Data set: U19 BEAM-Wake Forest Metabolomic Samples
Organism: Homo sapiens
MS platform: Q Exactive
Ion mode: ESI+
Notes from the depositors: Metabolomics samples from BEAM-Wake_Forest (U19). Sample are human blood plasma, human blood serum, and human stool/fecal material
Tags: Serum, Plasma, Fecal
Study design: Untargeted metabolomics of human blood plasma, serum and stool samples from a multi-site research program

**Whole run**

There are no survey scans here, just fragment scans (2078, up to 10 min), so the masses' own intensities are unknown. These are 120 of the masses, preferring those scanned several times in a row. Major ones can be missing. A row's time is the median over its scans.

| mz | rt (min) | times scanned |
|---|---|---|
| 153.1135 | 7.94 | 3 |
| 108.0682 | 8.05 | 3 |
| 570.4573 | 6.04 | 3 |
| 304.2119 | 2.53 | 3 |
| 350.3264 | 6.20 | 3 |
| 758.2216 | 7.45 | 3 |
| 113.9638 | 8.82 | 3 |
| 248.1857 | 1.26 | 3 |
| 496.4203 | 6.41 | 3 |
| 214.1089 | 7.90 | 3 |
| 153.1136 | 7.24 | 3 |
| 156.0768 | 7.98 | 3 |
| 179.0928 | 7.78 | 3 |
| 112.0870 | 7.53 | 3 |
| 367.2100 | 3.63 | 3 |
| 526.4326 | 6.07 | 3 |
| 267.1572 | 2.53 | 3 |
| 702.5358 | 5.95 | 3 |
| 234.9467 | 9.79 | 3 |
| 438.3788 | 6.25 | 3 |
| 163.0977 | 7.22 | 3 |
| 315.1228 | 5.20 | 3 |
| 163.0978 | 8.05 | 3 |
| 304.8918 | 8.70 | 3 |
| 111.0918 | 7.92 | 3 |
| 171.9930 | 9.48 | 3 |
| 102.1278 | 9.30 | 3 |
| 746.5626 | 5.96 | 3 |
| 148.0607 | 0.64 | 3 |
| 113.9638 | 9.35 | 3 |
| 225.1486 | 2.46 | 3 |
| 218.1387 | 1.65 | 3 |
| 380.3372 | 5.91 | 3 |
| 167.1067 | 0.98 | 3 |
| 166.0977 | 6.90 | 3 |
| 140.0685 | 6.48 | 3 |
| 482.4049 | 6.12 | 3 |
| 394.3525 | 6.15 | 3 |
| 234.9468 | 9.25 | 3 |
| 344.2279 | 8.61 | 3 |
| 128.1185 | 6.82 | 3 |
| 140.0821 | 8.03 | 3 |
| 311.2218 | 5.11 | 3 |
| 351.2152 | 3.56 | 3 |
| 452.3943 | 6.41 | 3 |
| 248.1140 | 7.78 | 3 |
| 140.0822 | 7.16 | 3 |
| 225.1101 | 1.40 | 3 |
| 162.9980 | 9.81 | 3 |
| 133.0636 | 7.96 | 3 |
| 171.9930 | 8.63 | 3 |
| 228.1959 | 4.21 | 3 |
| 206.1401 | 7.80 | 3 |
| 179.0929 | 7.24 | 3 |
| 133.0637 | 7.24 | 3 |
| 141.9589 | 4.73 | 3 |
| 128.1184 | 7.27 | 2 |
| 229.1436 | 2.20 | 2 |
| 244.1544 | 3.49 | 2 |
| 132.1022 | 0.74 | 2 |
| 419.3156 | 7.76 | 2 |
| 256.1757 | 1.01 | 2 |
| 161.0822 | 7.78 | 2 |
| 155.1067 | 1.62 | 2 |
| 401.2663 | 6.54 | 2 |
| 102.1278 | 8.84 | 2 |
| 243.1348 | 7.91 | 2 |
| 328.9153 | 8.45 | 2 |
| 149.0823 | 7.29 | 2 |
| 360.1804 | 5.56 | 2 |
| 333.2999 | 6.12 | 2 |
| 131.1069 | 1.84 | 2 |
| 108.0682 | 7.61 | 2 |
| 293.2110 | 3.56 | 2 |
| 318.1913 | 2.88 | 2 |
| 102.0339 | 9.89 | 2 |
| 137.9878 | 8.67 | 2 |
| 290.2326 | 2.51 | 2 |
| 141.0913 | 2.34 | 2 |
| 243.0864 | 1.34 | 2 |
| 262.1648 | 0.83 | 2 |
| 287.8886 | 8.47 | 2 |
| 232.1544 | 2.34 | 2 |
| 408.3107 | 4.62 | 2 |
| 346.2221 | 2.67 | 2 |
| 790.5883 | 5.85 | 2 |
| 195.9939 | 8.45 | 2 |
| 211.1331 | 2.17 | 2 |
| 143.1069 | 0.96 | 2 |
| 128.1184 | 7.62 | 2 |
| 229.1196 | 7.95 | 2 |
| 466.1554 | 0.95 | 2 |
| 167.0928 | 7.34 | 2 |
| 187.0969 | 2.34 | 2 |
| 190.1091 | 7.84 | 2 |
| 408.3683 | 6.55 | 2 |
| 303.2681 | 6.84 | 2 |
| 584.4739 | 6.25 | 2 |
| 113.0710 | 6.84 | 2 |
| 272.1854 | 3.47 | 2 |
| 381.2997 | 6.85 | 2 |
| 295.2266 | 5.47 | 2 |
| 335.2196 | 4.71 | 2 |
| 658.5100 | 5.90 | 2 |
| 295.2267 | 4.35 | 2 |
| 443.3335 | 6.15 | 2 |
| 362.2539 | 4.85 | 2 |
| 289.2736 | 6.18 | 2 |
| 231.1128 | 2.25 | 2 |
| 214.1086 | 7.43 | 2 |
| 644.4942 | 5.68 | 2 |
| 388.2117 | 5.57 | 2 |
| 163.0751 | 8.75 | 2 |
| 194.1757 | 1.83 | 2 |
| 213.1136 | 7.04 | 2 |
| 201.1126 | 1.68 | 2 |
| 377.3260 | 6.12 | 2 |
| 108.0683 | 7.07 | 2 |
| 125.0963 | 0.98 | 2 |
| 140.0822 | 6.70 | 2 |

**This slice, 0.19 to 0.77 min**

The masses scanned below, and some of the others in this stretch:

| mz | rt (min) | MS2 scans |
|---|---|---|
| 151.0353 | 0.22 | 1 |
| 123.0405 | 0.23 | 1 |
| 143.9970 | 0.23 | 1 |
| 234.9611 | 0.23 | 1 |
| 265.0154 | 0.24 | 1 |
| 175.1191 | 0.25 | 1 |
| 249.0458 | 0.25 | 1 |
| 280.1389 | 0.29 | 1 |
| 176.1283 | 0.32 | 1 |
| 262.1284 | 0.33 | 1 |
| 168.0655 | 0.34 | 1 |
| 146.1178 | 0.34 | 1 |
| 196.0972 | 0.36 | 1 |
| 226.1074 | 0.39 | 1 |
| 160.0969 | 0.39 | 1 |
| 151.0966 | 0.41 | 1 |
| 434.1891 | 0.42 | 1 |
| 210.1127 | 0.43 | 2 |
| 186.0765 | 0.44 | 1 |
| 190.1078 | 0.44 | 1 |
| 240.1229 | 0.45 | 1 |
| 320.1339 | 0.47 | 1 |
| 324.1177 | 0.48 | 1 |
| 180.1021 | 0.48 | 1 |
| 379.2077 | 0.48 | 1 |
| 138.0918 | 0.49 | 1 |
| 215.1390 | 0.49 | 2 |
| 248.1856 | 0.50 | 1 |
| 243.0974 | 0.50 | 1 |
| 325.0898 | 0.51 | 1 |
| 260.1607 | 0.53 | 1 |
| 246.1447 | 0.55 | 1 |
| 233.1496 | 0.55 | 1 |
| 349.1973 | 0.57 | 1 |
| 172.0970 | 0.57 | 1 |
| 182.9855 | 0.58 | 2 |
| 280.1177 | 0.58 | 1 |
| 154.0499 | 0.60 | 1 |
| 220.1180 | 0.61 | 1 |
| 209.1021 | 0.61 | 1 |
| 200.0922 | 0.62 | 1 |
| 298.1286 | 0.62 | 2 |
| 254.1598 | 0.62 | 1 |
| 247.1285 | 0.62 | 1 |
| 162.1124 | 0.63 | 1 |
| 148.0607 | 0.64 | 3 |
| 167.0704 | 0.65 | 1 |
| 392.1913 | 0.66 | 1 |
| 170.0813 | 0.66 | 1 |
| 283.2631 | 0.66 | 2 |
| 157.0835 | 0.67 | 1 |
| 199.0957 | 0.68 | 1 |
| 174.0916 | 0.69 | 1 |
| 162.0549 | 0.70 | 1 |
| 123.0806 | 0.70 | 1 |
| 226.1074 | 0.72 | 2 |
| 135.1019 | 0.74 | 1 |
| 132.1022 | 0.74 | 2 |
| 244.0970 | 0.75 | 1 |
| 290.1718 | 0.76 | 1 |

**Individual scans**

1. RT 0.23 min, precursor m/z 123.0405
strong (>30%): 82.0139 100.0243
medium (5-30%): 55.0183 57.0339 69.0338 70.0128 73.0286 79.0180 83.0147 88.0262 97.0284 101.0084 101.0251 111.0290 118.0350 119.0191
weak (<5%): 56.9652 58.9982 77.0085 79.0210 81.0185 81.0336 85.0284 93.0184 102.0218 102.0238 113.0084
Probably not a sample metabolite as such: magnesium adduct ion, MgC4H7N2O+. Estimated probability 0.72.

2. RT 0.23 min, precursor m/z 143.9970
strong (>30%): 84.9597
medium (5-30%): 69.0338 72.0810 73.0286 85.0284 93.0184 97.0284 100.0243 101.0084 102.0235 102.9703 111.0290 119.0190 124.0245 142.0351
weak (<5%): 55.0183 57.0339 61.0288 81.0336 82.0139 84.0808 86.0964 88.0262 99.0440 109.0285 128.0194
Reads as inorganic or metal-containing ion. A better scan would help confirm this. Estimated probability 0.78.

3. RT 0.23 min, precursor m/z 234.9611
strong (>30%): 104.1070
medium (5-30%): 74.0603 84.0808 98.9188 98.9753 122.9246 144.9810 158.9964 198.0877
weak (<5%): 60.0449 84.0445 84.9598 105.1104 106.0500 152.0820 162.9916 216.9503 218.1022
No formula scored well. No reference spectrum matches.

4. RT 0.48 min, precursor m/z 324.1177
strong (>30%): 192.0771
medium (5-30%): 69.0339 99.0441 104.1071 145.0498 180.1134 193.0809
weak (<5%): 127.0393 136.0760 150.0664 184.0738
By mass alone: 145.0498 C6H9O4+, 104.1071 C5H14NO+, 99.0441 C5H7O2+, 69.0339 C4H5O+. No formula scored well. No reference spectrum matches.

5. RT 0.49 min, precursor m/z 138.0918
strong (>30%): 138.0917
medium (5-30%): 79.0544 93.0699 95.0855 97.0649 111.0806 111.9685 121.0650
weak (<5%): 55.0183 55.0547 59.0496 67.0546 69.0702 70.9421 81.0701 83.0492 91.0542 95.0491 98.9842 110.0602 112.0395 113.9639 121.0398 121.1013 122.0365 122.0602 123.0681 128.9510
Best ion formula, uncertain: C8H12NO+. A better scan would help confirm this. Estimated probability 0.84.
Peak assignments:
  138.0917: C8H12NO+ precursor
  123.0681: C7H9NO+•
  122.0602: C7H8NO+ (CH4 lost)
  121.0650: C8H9O+ (NH3 lost)
  111.0806: C7H11O+ (HCN lost)
  110.0602: C6H8NO+ (C2H4 lost)
  97.0649: C6H9O+ (C2H3N lost)
  95.0855: C7H11+ (HNCO lost)
  95.0491: C6H7O+ (C2H5N lost)
  93.0699: C7H9+ (CH3NO lost)
  91.0542: C7H7+ (CH5NO lost)
  83.0492: C5H7O+ (C3H5N lost)
  81.0701: C6H9+ (C2H3NO lost)
  79.0544: C6H7+ (C2H5NO lost)
  69.0702: C5H9+ (C3H3NO lost)
  67.0546: C5H7+ (C3H5NO lost)
  59.0496: C3H7O+ (C5H5N lost)
  55.0547: C4H7+ (C4H5NO lost)
  55.0183: C3H3O+ (C5H9N lost)

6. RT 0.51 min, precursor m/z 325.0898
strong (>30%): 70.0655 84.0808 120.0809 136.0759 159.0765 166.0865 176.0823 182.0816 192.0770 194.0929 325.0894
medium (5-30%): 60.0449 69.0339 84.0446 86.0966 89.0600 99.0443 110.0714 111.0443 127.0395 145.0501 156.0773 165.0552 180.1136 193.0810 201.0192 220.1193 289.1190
By mass alone: 166.0865 C9H12NO2+, 159.0765 C6H11N2O3+, 156.0773 C6H10N3O2+, 145.0501 C6H9O4+, 136.0759 C8H10NO+, 127.0395 C6H7O3+, 120.0809 C8H10N+, 111.0443 C6H7O2+, 110.0714 C5H8N3+, 99.0443 C5H7O2+, 89.0600 C4H9O2+, 86.0966 C5H12N+, 84.0808 C5H10N+, 84.0446 C4H6NO+, 70.0655 C4H8N+, 69.0339 C4H5O+, 60.0449 C2H6NO+. No formula scored well. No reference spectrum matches.

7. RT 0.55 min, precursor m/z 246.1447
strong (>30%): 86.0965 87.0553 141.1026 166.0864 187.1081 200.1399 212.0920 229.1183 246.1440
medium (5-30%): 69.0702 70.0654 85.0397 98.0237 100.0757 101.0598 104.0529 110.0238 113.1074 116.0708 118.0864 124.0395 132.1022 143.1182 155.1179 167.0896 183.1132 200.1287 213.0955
C10H20N3O4+; most likely C10H19N3O4 as [M+H]+. No structure assigned. Estimated probability 0.97.
Peak assignments:
  246.1440: C10H20N3O4+ precursor
  229.1183: C10H17N2O4+ (NH3 lost)
  200.1399: C9H18N3O2+ (CH2O2 lost)
  187.1081: C8H15N2O3+ (C2H5NO lost)
  183.1132: C9H15N2O2+ (CH5NO2 lost)
  166.0864: C9H12NO2+
  155.1179: C8H15N2O+ (C2H5NO3 lost)
  143.1182: C7H15N2O+ (C3H5NO3 lost)
  141.1026: C7H13N2O+ (C3H7NO3 lost)
  132.1022: C6H14NO2+ (C4H6N2O2 lost)
  124.0395: C6H6NO2+
  118.0864: C5H12NO2+ (C5H8N2O2 lost)
  116.0708: C5H10NO2+ (C5H10N2O2 lost)
  113.1074: C6H13N2+ (C4H7NO4 lost)
  110.0238: C5H4NO2+
  101.0598: C5H9O2+ (C5H11N3O2 lost)
  100.0757: C5H10NO+ (C5H10N2O3 lost)
  98.0237: C4H4NO2+ (C6H16N2O2 lost)
  87.0553: C3H7N2O+ (C7H13NO3 lost)
  86.0965: C5H12N+ (C5H8N2O4 lost)
  85.0397: C3H5N2O+ (C7H15NO3 lost)
  70.0654: C4H8N+ (C6H12N2O4 lost)
  69.0702: C5H9+ (C5H11N3O4 lost)
Possible structures for C10H19N3O4 [M+H]+ (probability):
  Asparaginyl-Isoleucine, CCC(C)C(NC(=O)C(N)CC(N)=O)C(=O)O: 0.18
  Asn-Leu, CC(C)CC(NC(=O)C(N)CC(N)=O)C(=O)O: 0.04
  something else: 0.78

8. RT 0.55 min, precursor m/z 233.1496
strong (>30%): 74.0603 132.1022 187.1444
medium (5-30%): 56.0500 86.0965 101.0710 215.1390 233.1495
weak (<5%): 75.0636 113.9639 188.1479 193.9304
C10H21N2O4+; most likely C10H20N2O4 as [M+H]+. No structure assigned. Estimated probability 0.98. Likely class: Carboxylic acids and derivatives.
Peak assignments:
  233.1495: C10H21N2O4+ precursor
  215.1390: C10H19N2O3+ (H2O lost)
  187.1444: C9H19N2O2+ (CH2O2 lost)
  132.1022: C6H14NO2+ (C4H7NO2 lost)
  101.0710: C4H9N2O+ (C6H12O3 lost)
  86.0965: C5H12N+ (C5H9NO4 lost)
  74.0603: C3H8NO+ (C7H13NO3 lost)
  56.0500: C3H6N+ (C7H15NO4 lost)

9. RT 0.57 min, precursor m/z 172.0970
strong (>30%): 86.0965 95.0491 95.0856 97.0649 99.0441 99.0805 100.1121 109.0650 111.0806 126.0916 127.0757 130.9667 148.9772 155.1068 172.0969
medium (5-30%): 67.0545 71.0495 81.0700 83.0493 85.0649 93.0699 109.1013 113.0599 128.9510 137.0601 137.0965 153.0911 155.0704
Composition C8H14NO3+; not identified further. Estimated probability 0.99.
Peak assignments:
  172.0969: C8H14NO3+ precursor
  155.0704: C8H11O3+ (NH3 lost)
  137.0601: C8H9O2+ (H2O + NH3 lost)
  127.0757: C7H11O2+ (CH3NO lost)
  126.0916: C7H12NO+ (CH2O2 lost)
  113.0599: C6H9O2+ (C2H5NO lost)
  111.0806: C7H11O+ (CH3NO2 lost)
  109.0650: C7H9O+ (CH5NO2 lost)
  100.1121: C6H14N+ (C2O3 lost)
  99.0805: C6H11O+ (C2H3NO2 lost)
  99.0441: C5H7O2+ (C3H7NO lost)
  97.0649: C6H9O+ (C2H5NO2 lost)
  95.0856: C7H11+ (CH3NO3 lost)
  95.0491: C6H7O+ (C2H7NO2 lost)
  93.0699: C7H9+ (CH5NO3 lost)
  86.0965: C5H12N+ (C3H2O3 lost)
  85.0649: C5H9O+ (C3H5NO2 lost)
  83.0493: C5H7O+ (C3H7NO2 lost)
  81.0700: C6H9+ (C2H5NO3 lost)
  71.0495: C4H7O+ (C4H7NO2 lost)
  67.0545: C5H7+ (C3H7NO3 lost)

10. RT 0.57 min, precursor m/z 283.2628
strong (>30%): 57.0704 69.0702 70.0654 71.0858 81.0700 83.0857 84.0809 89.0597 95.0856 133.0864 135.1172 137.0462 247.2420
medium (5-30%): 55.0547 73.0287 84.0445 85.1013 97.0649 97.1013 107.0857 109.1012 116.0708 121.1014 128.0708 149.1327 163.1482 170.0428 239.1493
Mass differences fit 2 H2O to 247.2420. By mass alone: 109.1012 C8H13+, 97.1013 C7H13+, 97.0649 C6H9O+, 95.0856 C7H11+, 89.0597 C4H9O2+, 85.1013 C6H13+, 83.0857 C6H11+, 81.0700 C6H9+, 73.0287 C3H5O2+, 71.0858 C5H11+, 70.0654 C4H8N+, 69.0702 C5H9+, 57.0704 C4H9+, 55.0547 C4H7+. No formula scored well. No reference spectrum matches.

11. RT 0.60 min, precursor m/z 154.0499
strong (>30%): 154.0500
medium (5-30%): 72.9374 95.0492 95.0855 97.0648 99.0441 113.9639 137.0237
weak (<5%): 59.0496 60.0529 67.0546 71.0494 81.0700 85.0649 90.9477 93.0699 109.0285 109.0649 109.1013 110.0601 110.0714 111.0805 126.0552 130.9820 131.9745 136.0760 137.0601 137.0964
Best ion formula, uncertain: C7H8NO3+.

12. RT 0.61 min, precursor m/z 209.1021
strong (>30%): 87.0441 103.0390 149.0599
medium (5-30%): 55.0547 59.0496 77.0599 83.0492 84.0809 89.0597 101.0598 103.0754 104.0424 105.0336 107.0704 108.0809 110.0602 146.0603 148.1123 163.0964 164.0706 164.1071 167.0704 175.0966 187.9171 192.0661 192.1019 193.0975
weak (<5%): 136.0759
Mass differences fit CH2O2 to 163.0964, C5H8O4 to 77.0599. By mass alone: 110.0602 C6H8NO+, 108.0809 C7H10N+, 107.0704 C4H11O3+, 103.0754 C5H11O2+, 103.0390 C4H7O3+, 101.0598 C5H9O2+, 89.0597 C4H9O2+, 87.0441 C4H7O2+, 84.0809 C5H10N+, 77.0599 C3H9O2+, 59.0496 C3H7O+, 55.0547 C4H7+. No formula scored well. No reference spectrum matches.

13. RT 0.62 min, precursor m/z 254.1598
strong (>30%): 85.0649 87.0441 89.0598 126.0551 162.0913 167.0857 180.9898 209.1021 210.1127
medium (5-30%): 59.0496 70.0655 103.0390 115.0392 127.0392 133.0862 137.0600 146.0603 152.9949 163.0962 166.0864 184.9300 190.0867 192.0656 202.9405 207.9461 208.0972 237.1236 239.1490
Best ion formula, uncertain: C10H24NO6+. A better scan would help confirm this. Estimated probability 0.70.
Peak assignments:
  209.1021: C8H17O6+ (C2H7N lost)
  166.0864: C9H12NO2+
  163.0962: C7H15O4+ (C3H9NO2 lost)
  137.0600: C8H9O2+
  133.0862: C6H13O3+ (C4H11NO3 lost)
  127.0392: C6H7O3+
  126.0551: C6H8NO2+
  115.0392: C5H7O3+
  103.0390: C4H7O3+
  89.0598: C4H9O2+ (C6H15NO4 lost)
  87.0441: C4H7O2+
  85.0649: C5H9O+
  70.0655: C4H8N+
  59.0496: C3H7O+ (C7H17NO5 lost)

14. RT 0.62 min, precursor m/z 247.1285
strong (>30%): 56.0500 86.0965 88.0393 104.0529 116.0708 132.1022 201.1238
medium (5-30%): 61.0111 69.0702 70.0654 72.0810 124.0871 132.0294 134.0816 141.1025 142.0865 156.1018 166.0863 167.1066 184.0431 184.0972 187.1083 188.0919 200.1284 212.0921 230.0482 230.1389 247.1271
Composition C10H19N2O5+; not identified further. Estimated probability 1.00. Likely class: Carboxylic acids and derivatives.
Peak assignments:
  247.1271: C10H19N2O5+ precursor
  212.0921: C10H14NO4+ (H2O + NH3 lost)
  201.1238: C9H17N2O3+ (CH2O2 lost)
  188.0919: C8H14NO4+ (C2H5NO lost)
  187.1083: C8H15N2O3+ (C2H4O2 lost)
  184.0972: C9H14NO3+ (CH5NO2 lost)
  166.0863: C9H12NO2+
  156.1018: C8H14NO2+ (C2H5NO3 lost)
  142.0865: C7H12NO2+ (C3H7NO3 lost)
  141.1025: C7H13N2O+ (C3H6O4 lost)
  134.0816: C5H12NO3+ (C5H7NO2 lost)
  132.1022: C6H14NO2+ (C4H5NO3 lost)
  132.0294: C4H6NO4+ (C6H13NO lost)
  116.0708: C5H10NO2+ (C5H9NO3 lost)
  88.0393: C3H6NO2+ (C7H13NO3 lost)
  86.0965: C5H12N+ (C5H7NO5 lost)
  72.0810: C4H10N+ (C6H9NO5 lost)
  70.0654: C4H8N+ (C6H11NO5 lost)
  69.0702: C5H9+ (C5H10N2O5 lost)
  56.0500: C3H6N+ (C7H13NO5 lost)

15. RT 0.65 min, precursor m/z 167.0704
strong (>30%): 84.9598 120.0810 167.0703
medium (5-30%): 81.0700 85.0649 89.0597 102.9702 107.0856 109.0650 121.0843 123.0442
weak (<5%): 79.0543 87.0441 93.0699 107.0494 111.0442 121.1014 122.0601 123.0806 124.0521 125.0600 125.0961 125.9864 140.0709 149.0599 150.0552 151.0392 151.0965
Mass differences fit C3H2O3 to 81.0700. By mass alone: 125.0600 C7H9O2+, 123.0806 C8H11O+, 123.0442 C7H7O2+, 122.0601 C7H8NO+, 111.0442 C6H7O2+, 109.0650 C7H9O+, 107.0856 C8H11+, 107.0494 C7H7O+, 93.0699 C7H9+, 89.0597 C4H9O2+, 87.0441 C4H7O2+, 85.0649 C5H9O+, 81.0700 C6H9+, 79.0543 C6H7+. No formula scored well. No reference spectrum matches.

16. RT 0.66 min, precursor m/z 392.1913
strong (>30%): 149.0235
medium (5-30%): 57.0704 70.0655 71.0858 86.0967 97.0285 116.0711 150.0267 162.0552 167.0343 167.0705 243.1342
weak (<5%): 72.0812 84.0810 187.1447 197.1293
Best ion formula, uncertain: C17H30NO9+. The call may need more than this one scan. Estimated probability 0.67.
Peak assignments:
  167.0705: C9H11O3+
  167.0343: C8H7O4+
  162.0552: C9H8NO2+
  149.0235: C8H5O3+
  97.0285: C5H5O2+
  71.0858: C5H11+
  57.0704: C4H9+

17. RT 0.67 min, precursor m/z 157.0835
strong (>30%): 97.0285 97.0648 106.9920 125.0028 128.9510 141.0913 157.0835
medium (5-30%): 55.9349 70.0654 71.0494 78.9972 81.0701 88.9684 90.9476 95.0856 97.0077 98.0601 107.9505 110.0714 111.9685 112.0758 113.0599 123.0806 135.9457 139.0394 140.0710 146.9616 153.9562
By mass alone: 113.0599 C6H9O2+, 112.0758 C6H10NO+, 110.0714 C5H8N3+, 98.0601 C5H8NO+, 97.0285 C5H5O2+. No formula scored well. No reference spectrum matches.

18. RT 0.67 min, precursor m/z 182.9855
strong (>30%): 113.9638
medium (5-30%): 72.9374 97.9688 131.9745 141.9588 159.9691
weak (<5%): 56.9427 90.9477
Reads as inorganic or metal-containing ion. Estimated probability 0.80.

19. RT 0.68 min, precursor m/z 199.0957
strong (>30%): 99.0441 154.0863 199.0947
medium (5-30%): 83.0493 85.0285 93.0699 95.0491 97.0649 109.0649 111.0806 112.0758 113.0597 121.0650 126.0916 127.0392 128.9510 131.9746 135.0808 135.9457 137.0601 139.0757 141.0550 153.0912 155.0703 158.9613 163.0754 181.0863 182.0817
Composition C10H15O4+; not identified further. Estimated probability 0.93.
Peak assignments:
  199.0947: C10H15O4+ precursor
  181.0863: C10H13O3+ (H2O lost)
  163.0754: C10H11O2+ (2 H2O lost)
  155.0703: C8H11O3+ (C2H4O lost)
  153.0912: C9H13O2+ (CH2O2 lost)
  141.0550: C7H9O3+ (C3H6O lost)
  139.0757: C8H11O2+ (C2H4O2 lost)
  137.0601: C8H9O2+ (C2H6O2 lost)
  135.0808: C9H11O+ (CH2O2 + H2O lost)
  127.0392: C6H7O3+ (C4H8O lost)
  121.0650: C8H9O+ (C2H6O3 lost)
  113.0597: C6H9O2+ (C4H6O2 lost)
  111.0806: C7H11O+ (C3H4O3 lost)
  109.0649: C7H9O+ (C3H6O3 lost)
  99.0441: C5H7O2+ (C5H8O2 lost)
  97.0649: C6H9O+ (C4H6O3 lost)
  95.0491: C6H7O+ (C4H8O3 lost)
  93.0699: C7H9+ (C3H6O4 lost)
  85.0285: C4H5O2+ (C6H10O2 lost)
  83.0493: C5H7O+ (C5H8O3 lost)

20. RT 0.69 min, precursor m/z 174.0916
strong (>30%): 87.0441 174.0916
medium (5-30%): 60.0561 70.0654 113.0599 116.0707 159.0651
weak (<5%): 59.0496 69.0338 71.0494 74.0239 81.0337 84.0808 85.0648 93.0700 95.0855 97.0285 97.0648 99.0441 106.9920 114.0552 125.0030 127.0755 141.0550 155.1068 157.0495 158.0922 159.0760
Best ion formula, uncertain: C11H12NO+. A better scan would help confirm this.

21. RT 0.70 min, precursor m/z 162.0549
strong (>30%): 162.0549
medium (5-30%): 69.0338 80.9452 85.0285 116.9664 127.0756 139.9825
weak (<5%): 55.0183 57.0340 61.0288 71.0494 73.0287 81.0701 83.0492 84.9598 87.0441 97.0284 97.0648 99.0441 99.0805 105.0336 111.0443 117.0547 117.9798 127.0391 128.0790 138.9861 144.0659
Best ion formula, uncertain: C9H8NO2+.

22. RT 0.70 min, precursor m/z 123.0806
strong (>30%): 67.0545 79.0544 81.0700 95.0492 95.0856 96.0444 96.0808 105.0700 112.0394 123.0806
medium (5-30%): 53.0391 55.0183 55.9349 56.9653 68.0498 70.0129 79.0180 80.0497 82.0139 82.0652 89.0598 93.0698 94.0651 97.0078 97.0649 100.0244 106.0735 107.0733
C8H11O+; most likely C8H10O as [M+H]+. No structure assigned. Estimated probability 0.72.
Peak assignments:
  123.0806: C8H11O+ precursor
  105.0700: C8H9+ (H2O lost)
  97.0649: C6H9O+ (C2H2 lost)
  95.0856: C7H11+ (CO lost)
  95.0492: C6H7O+ (C2H4 lost)
  93.0698: C7H9+ (CH2O lost)
  81.0700: C6H9+ (C2H2O lost)
  79.0544: C6H7+ (C2H4O lost)
  79.0180: C5H3O+ (C3H8 lost)
  67.0545: C5H7+ (C3H4O lost)
  55.0183: C3H3O+ (C5H8 lost)
  53.0391: C4H5+ (C4H6O lost)

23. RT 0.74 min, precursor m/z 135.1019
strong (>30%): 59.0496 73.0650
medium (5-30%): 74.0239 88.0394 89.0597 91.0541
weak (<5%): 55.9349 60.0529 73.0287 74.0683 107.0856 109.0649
[M+H]+ of C6H14O3; a weak lead is 2-(2-Ethoxyethoxy)ethanol, CCOCCOCCO or something close to it. Estimated probability 0.52. Likely class: Organooxygen compounds.
Peak assignments:
  89.0597: C4H9O2+ (C2H6O lost)
  73.0650: C4H9O+ (C2H6O2 lost)
  73.0287: C3H5O2+
  59.0496: C3H7O+ (C3H8O2 lost)
Possible structures for C6H14O3 [M+H]+ (probability):
  2-(2-Ethoxyethoxy)ethanol, CCOCCOCCO: 0.45
  something else: 0.55

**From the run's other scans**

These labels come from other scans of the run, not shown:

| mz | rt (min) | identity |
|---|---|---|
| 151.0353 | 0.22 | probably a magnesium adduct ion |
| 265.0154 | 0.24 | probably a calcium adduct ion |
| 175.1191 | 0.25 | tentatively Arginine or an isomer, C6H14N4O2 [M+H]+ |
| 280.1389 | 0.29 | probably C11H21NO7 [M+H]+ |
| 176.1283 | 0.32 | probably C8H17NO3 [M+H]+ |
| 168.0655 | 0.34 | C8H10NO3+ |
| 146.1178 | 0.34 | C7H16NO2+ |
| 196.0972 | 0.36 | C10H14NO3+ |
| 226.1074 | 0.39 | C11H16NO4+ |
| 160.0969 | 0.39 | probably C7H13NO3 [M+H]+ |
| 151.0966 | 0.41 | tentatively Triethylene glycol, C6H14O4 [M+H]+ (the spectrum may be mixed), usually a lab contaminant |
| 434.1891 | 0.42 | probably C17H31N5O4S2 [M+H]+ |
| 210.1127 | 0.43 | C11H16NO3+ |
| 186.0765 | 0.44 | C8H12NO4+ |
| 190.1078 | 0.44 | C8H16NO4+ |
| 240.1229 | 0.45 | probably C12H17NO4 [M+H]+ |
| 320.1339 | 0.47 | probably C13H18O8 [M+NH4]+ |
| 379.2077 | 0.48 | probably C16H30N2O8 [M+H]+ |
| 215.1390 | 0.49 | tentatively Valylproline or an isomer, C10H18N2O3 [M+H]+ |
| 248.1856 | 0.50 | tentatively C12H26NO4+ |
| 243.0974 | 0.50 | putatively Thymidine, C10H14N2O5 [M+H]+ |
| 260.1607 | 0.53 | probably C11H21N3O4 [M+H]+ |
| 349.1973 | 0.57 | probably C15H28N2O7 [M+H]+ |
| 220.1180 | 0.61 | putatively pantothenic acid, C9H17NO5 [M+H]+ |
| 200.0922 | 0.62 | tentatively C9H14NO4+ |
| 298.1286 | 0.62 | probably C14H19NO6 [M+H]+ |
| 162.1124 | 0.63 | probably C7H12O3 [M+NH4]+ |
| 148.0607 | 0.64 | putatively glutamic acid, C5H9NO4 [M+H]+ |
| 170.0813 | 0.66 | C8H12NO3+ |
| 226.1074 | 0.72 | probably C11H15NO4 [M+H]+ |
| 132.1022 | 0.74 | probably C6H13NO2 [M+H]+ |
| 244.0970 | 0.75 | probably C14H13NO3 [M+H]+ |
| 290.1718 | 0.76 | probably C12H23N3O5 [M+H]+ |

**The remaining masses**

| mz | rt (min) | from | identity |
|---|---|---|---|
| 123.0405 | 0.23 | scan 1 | probably a magnesium adduct ion |
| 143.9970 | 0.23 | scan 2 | probably an inorganic or metal-containing ion |
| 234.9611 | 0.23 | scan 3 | not assigned |
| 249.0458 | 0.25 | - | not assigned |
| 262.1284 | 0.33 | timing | probably [M+H-H2O]+ of the molecule that gives 280.1389 (C11H21NO7) |
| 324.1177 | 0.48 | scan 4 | not assigned |
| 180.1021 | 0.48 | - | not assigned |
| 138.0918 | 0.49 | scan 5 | tentatively C8H12NO+ |
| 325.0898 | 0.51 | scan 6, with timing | probably [M+Na]+ of the molecule that gives 320.1339 (C13H18O8) |
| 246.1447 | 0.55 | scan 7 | probably C10H19N3O4 [M+H]+ |
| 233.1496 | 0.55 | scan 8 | probably C10H20N2O4 [M+H]+ |
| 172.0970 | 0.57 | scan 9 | C8H14NO3+ |
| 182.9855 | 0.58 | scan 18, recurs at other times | probably an inorganic or metal-containing ion (perhaps background, or a peak's tail) |
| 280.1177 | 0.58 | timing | probably [M+H-H2O]+ of the molecule that gives 298.1286 (C14H19NO6) |
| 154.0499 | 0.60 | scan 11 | tentatively C7H8NO3+ |
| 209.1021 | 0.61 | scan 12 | not assigned |
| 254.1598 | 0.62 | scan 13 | tentatively C10H24NO6+ |
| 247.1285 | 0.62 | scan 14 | C10H19N2O5+ |
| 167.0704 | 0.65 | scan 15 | not assigned |
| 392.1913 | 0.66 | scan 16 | tentatively C17H30NO9+ |
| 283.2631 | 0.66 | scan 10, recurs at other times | not assigned (perhaps background, or a peak's tail) |
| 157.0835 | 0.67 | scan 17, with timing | probably [M+Na]+ of the molecule that gives 135.1019 (tentatively 2-(2-Ethoxyethoxy)ethanol or an isomer), usually a lab contaminant |
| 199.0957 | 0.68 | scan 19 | C10H15O4+ |
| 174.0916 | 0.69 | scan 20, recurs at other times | tentatively C11H12NO+ (perhaps background, or a peak's tail) |
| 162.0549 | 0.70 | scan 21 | tentatively C9H8NO2+ |
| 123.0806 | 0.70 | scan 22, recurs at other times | probably C8H10O [M+H]+ (perhaps background, or a peak's tail) |
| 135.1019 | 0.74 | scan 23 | tentatively 2-(2-Ethoxyethoxy)ethanol or an isomer, C6H14O3 [M+H]+, usually a lab contaminant |

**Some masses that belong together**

- At 0.29 min, 2 masses probably come from one molecule, C11H21NO7: 280.1389 [M+H]+ and 262.1284 [M+H-H2O]+.
- At 0.47 min, 2 masses probably come from one molecule, C13H18O8: 320.1339 [M+NH4]+ and 325.0898 [M+Na]+.
- At 0.62 min, 2 masses probably come from one molecule, C14H19NO6: 298.1286 [M+H]+ and 280.1177 [M+H-H2O]+.
- At 0.74 min, 2 masses probably come from one molecule, tentatively 2-(2-Ethoxyethoxy)ethanol or an isomer (C6H14O3), usually a lab contaminant: 135.1019 [M+H]+ and 157.0835 [M+Na]+.